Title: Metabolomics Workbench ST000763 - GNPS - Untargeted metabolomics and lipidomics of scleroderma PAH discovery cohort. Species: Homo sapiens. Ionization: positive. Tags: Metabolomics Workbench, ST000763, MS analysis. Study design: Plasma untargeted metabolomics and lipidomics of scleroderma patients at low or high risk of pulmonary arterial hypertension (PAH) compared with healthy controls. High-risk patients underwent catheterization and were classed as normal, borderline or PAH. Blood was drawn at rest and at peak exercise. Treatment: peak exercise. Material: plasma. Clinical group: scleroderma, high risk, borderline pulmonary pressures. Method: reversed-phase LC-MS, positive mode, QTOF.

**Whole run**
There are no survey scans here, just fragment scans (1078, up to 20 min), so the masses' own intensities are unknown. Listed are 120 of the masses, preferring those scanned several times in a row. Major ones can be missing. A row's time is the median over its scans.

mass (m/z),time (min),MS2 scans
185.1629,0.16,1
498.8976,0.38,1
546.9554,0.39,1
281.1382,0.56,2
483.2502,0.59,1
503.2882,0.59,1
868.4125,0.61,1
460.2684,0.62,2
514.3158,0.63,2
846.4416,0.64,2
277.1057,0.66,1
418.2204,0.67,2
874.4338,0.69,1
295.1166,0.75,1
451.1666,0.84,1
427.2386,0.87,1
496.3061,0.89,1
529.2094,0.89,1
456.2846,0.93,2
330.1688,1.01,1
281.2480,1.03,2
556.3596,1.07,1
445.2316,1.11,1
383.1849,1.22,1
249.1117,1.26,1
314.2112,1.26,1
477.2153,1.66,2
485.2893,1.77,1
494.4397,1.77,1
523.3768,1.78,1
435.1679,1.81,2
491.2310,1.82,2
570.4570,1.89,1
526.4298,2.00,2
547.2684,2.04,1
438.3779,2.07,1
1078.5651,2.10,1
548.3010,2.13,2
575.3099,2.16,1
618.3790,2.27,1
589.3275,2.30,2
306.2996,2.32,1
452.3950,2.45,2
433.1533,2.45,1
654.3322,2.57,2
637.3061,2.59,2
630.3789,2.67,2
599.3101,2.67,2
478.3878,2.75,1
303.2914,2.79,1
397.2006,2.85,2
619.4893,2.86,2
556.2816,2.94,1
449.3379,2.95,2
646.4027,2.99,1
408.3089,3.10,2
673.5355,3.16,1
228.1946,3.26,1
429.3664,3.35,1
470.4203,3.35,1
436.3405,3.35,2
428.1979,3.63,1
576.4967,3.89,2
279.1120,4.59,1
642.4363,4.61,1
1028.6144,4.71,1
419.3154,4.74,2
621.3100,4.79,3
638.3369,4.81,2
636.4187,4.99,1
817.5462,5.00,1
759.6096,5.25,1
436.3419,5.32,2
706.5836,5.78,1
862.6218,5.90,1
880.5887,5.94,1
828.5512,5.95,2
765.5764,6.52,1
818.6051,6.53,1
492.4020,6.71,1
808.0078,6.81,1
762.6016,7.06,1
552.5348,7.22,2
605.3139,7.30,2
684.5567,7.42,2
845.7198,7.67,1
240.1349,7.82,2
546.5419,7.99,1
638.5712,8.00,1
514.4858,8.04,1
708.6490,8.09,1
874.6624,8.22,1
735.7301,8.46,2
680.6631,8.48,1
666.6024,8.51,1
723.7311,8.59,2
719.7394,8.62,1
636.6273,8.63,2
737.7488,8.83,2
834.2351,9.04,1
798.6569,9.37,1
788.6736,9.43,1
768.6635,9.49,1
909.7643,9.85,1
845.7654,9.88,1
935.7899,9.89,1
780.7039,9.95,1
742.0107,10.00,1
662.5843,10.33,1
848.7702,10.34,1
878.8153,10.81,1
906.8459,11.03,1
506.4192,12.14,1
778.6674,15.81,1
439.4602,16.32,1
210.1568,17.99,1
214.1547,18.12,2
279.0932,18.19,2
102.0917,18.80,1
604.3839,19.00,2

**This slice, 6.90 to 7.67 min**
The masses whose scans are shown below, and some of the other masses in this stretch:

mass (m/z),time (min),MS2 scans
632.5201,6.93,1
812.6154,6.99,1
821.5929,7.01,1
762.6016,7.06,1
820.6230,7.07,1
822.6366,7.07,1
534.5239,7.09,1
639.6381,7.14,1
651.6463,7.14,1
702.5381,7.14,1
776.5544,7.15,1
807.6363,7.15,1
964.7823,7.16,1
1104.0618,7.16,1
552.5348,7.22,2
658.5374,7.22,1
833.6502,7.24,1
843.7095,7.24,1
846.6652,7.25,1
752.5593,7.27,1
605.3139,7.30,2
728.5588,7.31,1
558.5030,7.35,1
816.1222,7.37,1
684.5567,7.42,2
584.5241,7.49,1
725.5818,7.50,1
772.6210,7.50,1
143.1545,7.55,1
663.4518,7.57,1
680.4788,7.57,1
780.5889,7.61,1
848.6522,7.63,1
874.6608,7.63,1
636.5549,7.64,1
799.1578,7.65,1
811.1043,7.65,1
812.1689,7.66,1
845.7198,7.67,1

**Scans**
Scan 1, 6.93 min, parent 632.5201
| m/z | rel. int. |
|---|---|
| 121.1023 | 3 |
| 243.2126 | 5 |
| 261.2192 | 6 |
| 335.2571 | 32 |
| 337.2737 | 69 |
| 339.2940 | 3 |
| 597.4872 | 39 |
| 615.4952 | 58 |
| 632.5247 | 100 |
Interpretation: C39H70NO5+; most likely C39H66O5 as [M+NH4]+. No structure assigned. Likely class: Glycerolipids.
Assigned peaks: 121.1023 C9H13+; 243.2126 C18H27+; 335.2571 C21H35O3+; 337.2737 C21H37O3+; 597.4872 C39H65O4+ loss of H2O + NH3; 615.4952 C39H67O5+ loss of NH3; 632.5247 C39H70NO5+ (precursor)

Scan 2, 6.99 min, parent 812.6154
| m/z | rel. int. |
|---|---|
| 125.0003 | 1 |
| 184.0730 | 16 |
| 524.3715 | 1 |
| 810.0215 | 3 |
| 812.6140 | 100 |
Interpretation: Level 3: PC 38:3 | C46H86NO8P | [M+H]+.
Assigned peaks: 125.0003 C2H6O4P+; 184.0730 C5H15NO4P+; 524.3715 C26H55NO7P+; 812.6140 C46H87NO8P+ (precursor)

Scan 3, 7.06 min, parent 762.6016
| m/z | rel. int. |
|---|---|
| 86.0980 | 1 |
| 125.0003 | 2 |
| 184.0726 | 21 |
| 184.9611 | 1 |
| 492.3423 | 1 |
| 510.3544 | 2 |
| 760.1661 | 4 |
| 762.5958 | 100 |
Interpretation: Level 3: PC 34:0 | C42H84NO8P | [M+H]+.
Assigned peaks: 125.0003 C2H6O4P+; 184.0726 C5H15NO4P+; 492.3423 C25H51NO6P+; 510.3544 C25H53NO7P+; 762.5958 C42H85NO8P+ (precursor)

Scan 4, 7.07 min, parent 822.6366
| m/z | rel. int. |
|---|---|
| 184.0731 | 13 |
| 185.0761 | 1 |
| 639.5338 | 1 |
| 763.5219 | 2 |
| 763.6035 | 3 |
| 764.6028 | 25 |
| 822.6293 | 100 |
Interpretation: Level 3: PC O-40:5 | C48H88NO7P | [M+H]+.
Assigned peaks: 184.0731 C5H15NO4P+; 763.6035 C46H84O6P+ loss of C2H5NO; 822.6293 C48H89NO7P+ (precursor)

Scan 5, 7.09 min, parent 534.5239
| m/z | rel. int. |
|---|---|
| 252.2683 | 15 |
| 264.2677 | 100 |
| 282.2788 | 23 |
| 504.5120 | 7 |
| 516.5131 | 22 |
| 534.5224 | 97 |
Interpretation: Composition C35H68NO2+; not identified further. Likely class: Sphingolipids.
Assigned peaks: 252.2683 C17H34N+; 264.2677 C18H34N+; 282.2788 C18H36NO+; 504.5120 C34H66NO+ loss of CH2O; 516.5131 C35H66NO+ loss of H2O; 534.5224 C35H68NO2+ (precursor)

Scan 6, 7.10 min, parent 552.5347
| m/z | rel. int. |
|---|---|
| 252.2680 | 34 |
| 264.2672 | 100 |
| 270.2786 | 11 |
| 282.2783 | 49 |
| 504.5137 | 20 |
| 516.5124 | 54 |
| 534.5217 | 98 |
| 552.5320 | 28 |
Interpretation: Lipid: Cer 18:1;O2/17:0 (C35H69NO3, [M+H]+). Double-bond positions are not determined.
Assigned peaks: 252.2680 C17H34N+; 264.2672 C18H34N+; 270.2786 C17H36NO+; 282.2783 C18H36NO+; 504.5137 C34H66NO+ loss of CH4O2; 516.5124 C35H66NO+ loss of 2 H2O; 534.5217 C35H68NO2+ loss of H2O; 552.5320 C35H70NO3+ (precursor)

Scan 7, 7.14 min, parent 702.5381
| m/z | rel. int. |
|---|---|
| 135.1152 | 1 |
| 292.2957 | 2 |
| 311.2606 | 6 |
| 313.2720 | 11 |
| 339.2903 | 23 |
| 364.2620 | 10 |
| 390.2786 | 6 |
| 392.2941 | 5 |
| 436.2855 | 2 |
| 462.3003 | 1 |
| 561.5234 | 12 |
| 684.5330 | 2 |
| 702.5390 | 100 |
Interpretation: C39H77NO7P+; most likely C39H76NO7P as [M+H]+. No structure assigned. Likely class: Glycerophospholipids.
Assigned peaks: 311.2606 C22H33N+•; 313.2720 C19H37O3+; 339.2903 C21H39O3+; 390.2786 C20H41NO4P+; 392.2941 C20H43NO4P+; 436.2855 C21H43NO6P+; 462.3003 C23H45NO6P+; 561.5234 C37H69O3+; 684.5330 C39H75NO6P+ loss of H2O; 702.5390 C39H77NO7P+ (precursor)

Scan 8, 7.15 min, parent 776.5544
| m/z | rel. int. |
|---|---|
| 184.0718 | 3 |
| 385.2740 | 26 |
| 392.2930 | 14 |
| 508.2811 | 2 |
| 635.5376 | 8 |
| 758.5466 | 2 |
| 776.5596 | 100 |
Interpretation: Composition C45H79NO7P+; not identified further. Likely class: Glycerophospholipids.
Assigned peaks: 508.2811 C27H43NO6P+; 758.5466 C45H77NO6P+ loss of H2O; 776.5596 C45H79NO7P+ (precursor)

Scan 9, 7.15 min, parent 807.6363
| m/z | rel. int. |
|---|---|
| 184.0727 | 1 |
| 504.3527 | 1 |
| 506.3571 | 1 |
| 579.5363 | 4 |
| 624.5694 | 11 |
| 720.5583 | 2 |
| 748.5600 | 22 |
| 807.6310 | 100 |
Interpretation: [M+Na]+ of SM 40:2;O2, C45H89N2O6P.
Assigned peaks: 506.3571 C24H54NNaO6P+; 748.5600 C42H80NNaO6P+ loss of C3H9N; 807.6310 C45H89N2NaO6P+ (precursor)

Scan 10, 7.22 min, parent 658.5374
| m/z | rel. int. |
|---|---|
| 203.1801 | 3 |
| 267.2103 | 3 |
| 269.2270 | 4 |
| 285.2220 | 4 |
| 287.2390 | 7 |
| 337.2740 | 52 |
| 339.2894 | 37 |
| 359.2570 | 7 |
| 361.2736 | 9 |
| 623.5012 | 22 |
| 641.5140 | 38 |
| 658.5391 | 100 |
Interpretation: [M+NH4]+ of DG 38:6, C41H68O5 (rule-based lipid annotation).
Assigned peaks: 203.1801 C15H23+; 267.2103 C20H27+; 269.2270 C20H29+; 285.2220 C20H29O+; 287.2390 C20H31O+; 337.2740 C21H37O3+; 339.2894 C21H39O3+; 359.2570 C23H35O3+; 361.2736 C23H37O3+; 623.5012 C41H67O4+ loss of H2O + NH3; 641.5140 C41H69O5+ loss of NH3; 658.5391 C41H72NO5+ (precursor)

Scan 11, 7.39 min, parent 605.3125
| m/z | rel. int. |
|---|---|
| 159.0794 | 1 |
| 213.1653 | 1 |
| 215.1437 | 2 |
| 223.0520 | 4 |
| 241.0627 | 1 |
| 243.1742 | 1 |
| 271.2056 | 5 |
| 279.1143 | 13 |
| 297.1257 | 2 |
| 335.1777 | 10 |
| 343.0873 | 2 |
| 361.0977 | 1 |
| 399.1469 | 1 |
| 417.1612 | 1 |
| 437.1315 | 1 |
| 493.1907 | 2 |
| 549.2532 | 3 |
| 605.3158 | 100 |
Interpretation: Neutral formula C33H50O6P2 ([M+H]+); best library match Bis (2,4-di-tert-butylphenyl) pentaerythritol diphosphite, SMILES CC(C)(C)c1ccc(OP2OCC3(CO2)COP(Oc2ccc(C(C)(C)C)cc2C(C)(C)C)OC3)c(C(C)(C)C)c1.
Assigned peaks: 213.1653 C16H21+; 215.1437 C15H19O+; 223.0520 C11H12O3P+; 243.1742 C17H23O+; 271.2056 C19H27O+; 279.1143 C15H20O3P+; 335.1777 C19H28O3P+; 605.3158 C33H51O6P2+ (precursor)

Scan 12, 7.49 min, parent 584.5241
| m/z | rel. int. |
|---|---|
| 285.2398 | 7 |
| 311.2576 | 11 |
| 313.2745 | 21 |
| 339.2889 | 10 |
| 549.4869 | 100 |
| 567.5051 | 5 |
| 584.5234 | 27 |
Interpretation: diacylglycerol; DG 32:1; C35H66O5; [M+NH4]+. Sum composition; the individual chains are not resolved.
Assigned peaks: 311.2576 C19H35O3+; 313.2745 C19H37O3+; 339.2889 C21H39O3+; 549.4869 C35H65O4+ loss of H2O + NH3; 584.5234 C35H70NO5+ (precursor)

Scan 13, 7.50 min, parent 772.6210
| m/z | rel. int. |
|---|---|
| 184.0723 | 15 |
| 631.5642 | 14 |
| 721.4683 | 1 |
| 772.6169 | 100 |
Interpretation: Probably PC O-36:2, C44H86NO7P, as [M+H]+.
Assigned peaks: 184.0723 C5H15NO4P+; 631.5642 C41H75O4+; 772.6169 C44H87NO7P+ (precursor)

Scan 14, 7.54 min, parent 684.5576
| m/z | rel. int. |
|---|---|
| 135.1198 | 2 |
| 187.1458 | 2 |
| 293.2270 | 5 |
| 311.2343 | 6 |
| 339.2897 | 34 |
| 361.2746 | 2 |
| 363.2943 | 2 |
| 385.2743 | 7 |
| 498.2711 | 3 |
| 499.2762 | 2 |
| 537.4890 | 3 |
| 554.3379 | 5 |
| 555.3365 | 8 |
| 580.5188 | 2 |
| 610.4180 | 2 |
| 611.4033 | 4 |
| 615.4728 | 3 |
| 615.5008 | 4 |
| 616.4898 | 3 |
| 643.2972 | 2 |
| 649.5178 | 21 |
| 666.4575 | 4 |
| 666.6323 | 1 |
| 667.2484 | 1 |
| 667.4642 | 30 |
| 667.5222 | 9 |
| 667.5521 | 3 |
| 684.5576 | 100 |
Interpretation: [M+NH4]+ of DG 18:1_22:6, C43H70O5 (rule-based lipid annotation). Double-bond positions are not determined.
Assigned peaks: 293.2270 C22H29+; 339.2897 C21H39O3+; 361.2746 C23H37O3+; 385.2743 C25H37O3+; 537.4890 C34H65O4+; 615.5008 C39H67O5+ loss of C4H7N; 649.5178 C43H69O4+ loss of H2O + NH3; 667.5521 C43H73NO4+•; 684.5576 C43H74NO5+ (precursor)

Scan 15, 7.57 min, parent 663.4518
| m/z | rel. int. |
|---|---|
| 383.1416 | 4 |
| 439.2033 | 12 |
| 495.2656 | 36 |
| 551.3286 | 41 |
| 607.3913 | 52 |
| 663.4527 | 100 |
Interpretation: C42H63O4P, seen as [M+H]+. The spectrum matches Tris(2,4-di-tert-butylphenyl)phosphate, CC(C)(C)c1ccc(OP(=O)(Oc2ccc(C(C)(C)C)cc2C(C)(C)C)Oc2ccc(C(C)(C)C)cc2C(C)(C)C)c(C(C)(C)C)c1 (MSI level 2). Compound class: Organic phosphoric acids and derivatives.
Assigned peaks: 383.1416 C22H24O4P+; 439.2033 C26H32O4P+; 495.2656 C30H40O4P+; 551.3286 C34H48O4P+; 607.3913 C38H56O4P+ loss of C4H8; 663.4527 C42H64O4P+ (precursor)

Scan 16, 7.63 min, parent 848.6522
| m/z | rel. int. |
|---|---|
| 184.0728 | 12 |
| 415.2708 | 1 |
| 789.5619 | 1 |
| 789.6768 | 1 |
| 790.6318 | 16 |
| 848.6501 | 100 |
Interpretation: Lipid: PC O-42:6 (C50H90NO7P, [M+H]+).
Assigned peaks: 184.0728 C5H15NO4P+; 848.6501 C50H91NO7P+ (precursor)

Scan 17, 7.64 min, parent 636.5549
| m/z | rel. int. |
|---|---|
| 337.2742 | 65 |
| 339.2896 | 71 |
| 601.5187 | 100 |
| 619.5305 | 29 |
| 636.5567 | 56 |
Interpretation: Lipid: DG 18:1_18:2 (C39H70O5, [M+NH4]+). Double-bond positions are not determined.
Assigned peaks: 337.2742 C21H37O3+; 339.2896 C21H39O3+; 601.5187 C39H69O4+ loss of H2O + NH3; 619.5305 C39H71O5+ loss of NH3; 636.5567 C39H74NO5+ (precursor)

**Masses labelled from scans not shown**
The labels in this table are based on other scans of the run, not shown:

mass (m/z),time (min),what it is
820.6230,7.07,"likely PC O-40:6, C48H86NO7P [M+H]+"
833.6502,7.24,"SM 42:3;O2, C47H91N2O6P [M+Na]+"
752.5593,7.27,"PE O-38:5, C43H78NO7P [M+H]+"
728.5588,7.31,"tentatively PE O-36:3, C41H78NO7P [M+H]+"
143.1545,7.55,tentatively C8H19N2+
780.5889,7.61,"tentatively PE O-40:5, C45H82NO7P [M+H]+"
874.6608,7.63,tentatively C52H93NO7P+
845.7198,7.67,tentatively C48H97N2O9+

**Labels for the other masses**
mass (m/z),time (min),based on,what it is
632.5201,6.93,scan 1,probably C39H66O5 [M+NH4]+
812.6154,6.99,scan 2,"PC 38:3, C46H86NO8P [M+H]+"
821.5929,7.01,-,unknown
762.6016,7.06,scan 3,"PC 34:0, C42H84NO8P [M+H]+"
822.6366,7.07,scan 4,"PC O-40:5, C48H88NO7P [M+H]+"
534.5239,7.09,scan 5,C35H68NO2+
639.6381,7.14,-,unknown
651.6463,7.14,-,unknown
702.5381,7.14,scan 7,probably C39H76NO7P [M+H]+
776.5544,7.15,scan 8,C45H79NO7P+
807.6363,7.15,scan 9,"SM 40:2;O2, C45H89N2O6P [M+Na]+"
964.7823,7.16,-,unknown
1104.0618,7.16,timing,probably [2M+H]+ of the molecule that gives 552.5348 (Cer 18:1;O2/17:0)
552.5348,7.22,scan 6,"Cer 18:1;O2/17:0, C35H69NO3 [M+H]+"
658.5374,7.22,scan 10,"DG 38:6, C41H68O5 [M+NH4]+"
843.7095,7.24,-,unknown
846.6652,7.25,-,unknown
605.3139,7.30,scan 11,"putatively Bis (2,4-di-tert-butylphenyl) pentaerythritol diphosphite, C33H50O6P2 [M+H]+, usually a lab contaminant"
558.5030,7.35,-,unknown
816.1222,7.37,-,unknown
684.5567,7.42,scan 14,"DG 18:1_22:6, C43H70O5 [M+NH4]+"
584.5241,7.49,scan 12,"DG 32:1, C35H66O5 [M+NH4]+"
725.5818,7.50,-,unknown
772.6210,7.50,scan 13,"likely PC O-36:2, C44H86NO7P [M+H]+"
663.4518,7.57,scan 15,"putatively Tris(2,4-di-tert-butylphenyl)phosphate, C42H63O4P [M+H]+, usually a lab contaminant"
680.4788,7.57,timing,"probably [M+NH4]+ of the molecule that gives 663.4518 (putatively Tris(2,4-di-tert-butylphenyl)phosphate), usually a lab contaminant"
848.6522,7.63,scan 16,"PC O-42:6, C50H90NO7P [M+H]+"
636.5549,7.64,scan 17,"DG 18:1_18:2, C39H70O5 [M+NH4]+"
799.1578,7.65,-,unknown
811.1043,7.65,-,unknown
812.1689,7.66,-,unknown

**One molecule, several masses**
- At 7.22 min, 2 masses probably come from one molecule, Cer 18:1;O2/17:0 (C35H69NO3): 552.5348 [M+H]+ and 1104.0618 [2M+H]+.
- At 7.57 min, 2 masses probably come from one molecule, putatively Tris(2,4-di-tert-butylphenyl)phosphate (C42H63O4P), usually a lab contaminant: 663.4518 [M+H]+ and 680.4788 [M+NH4]+.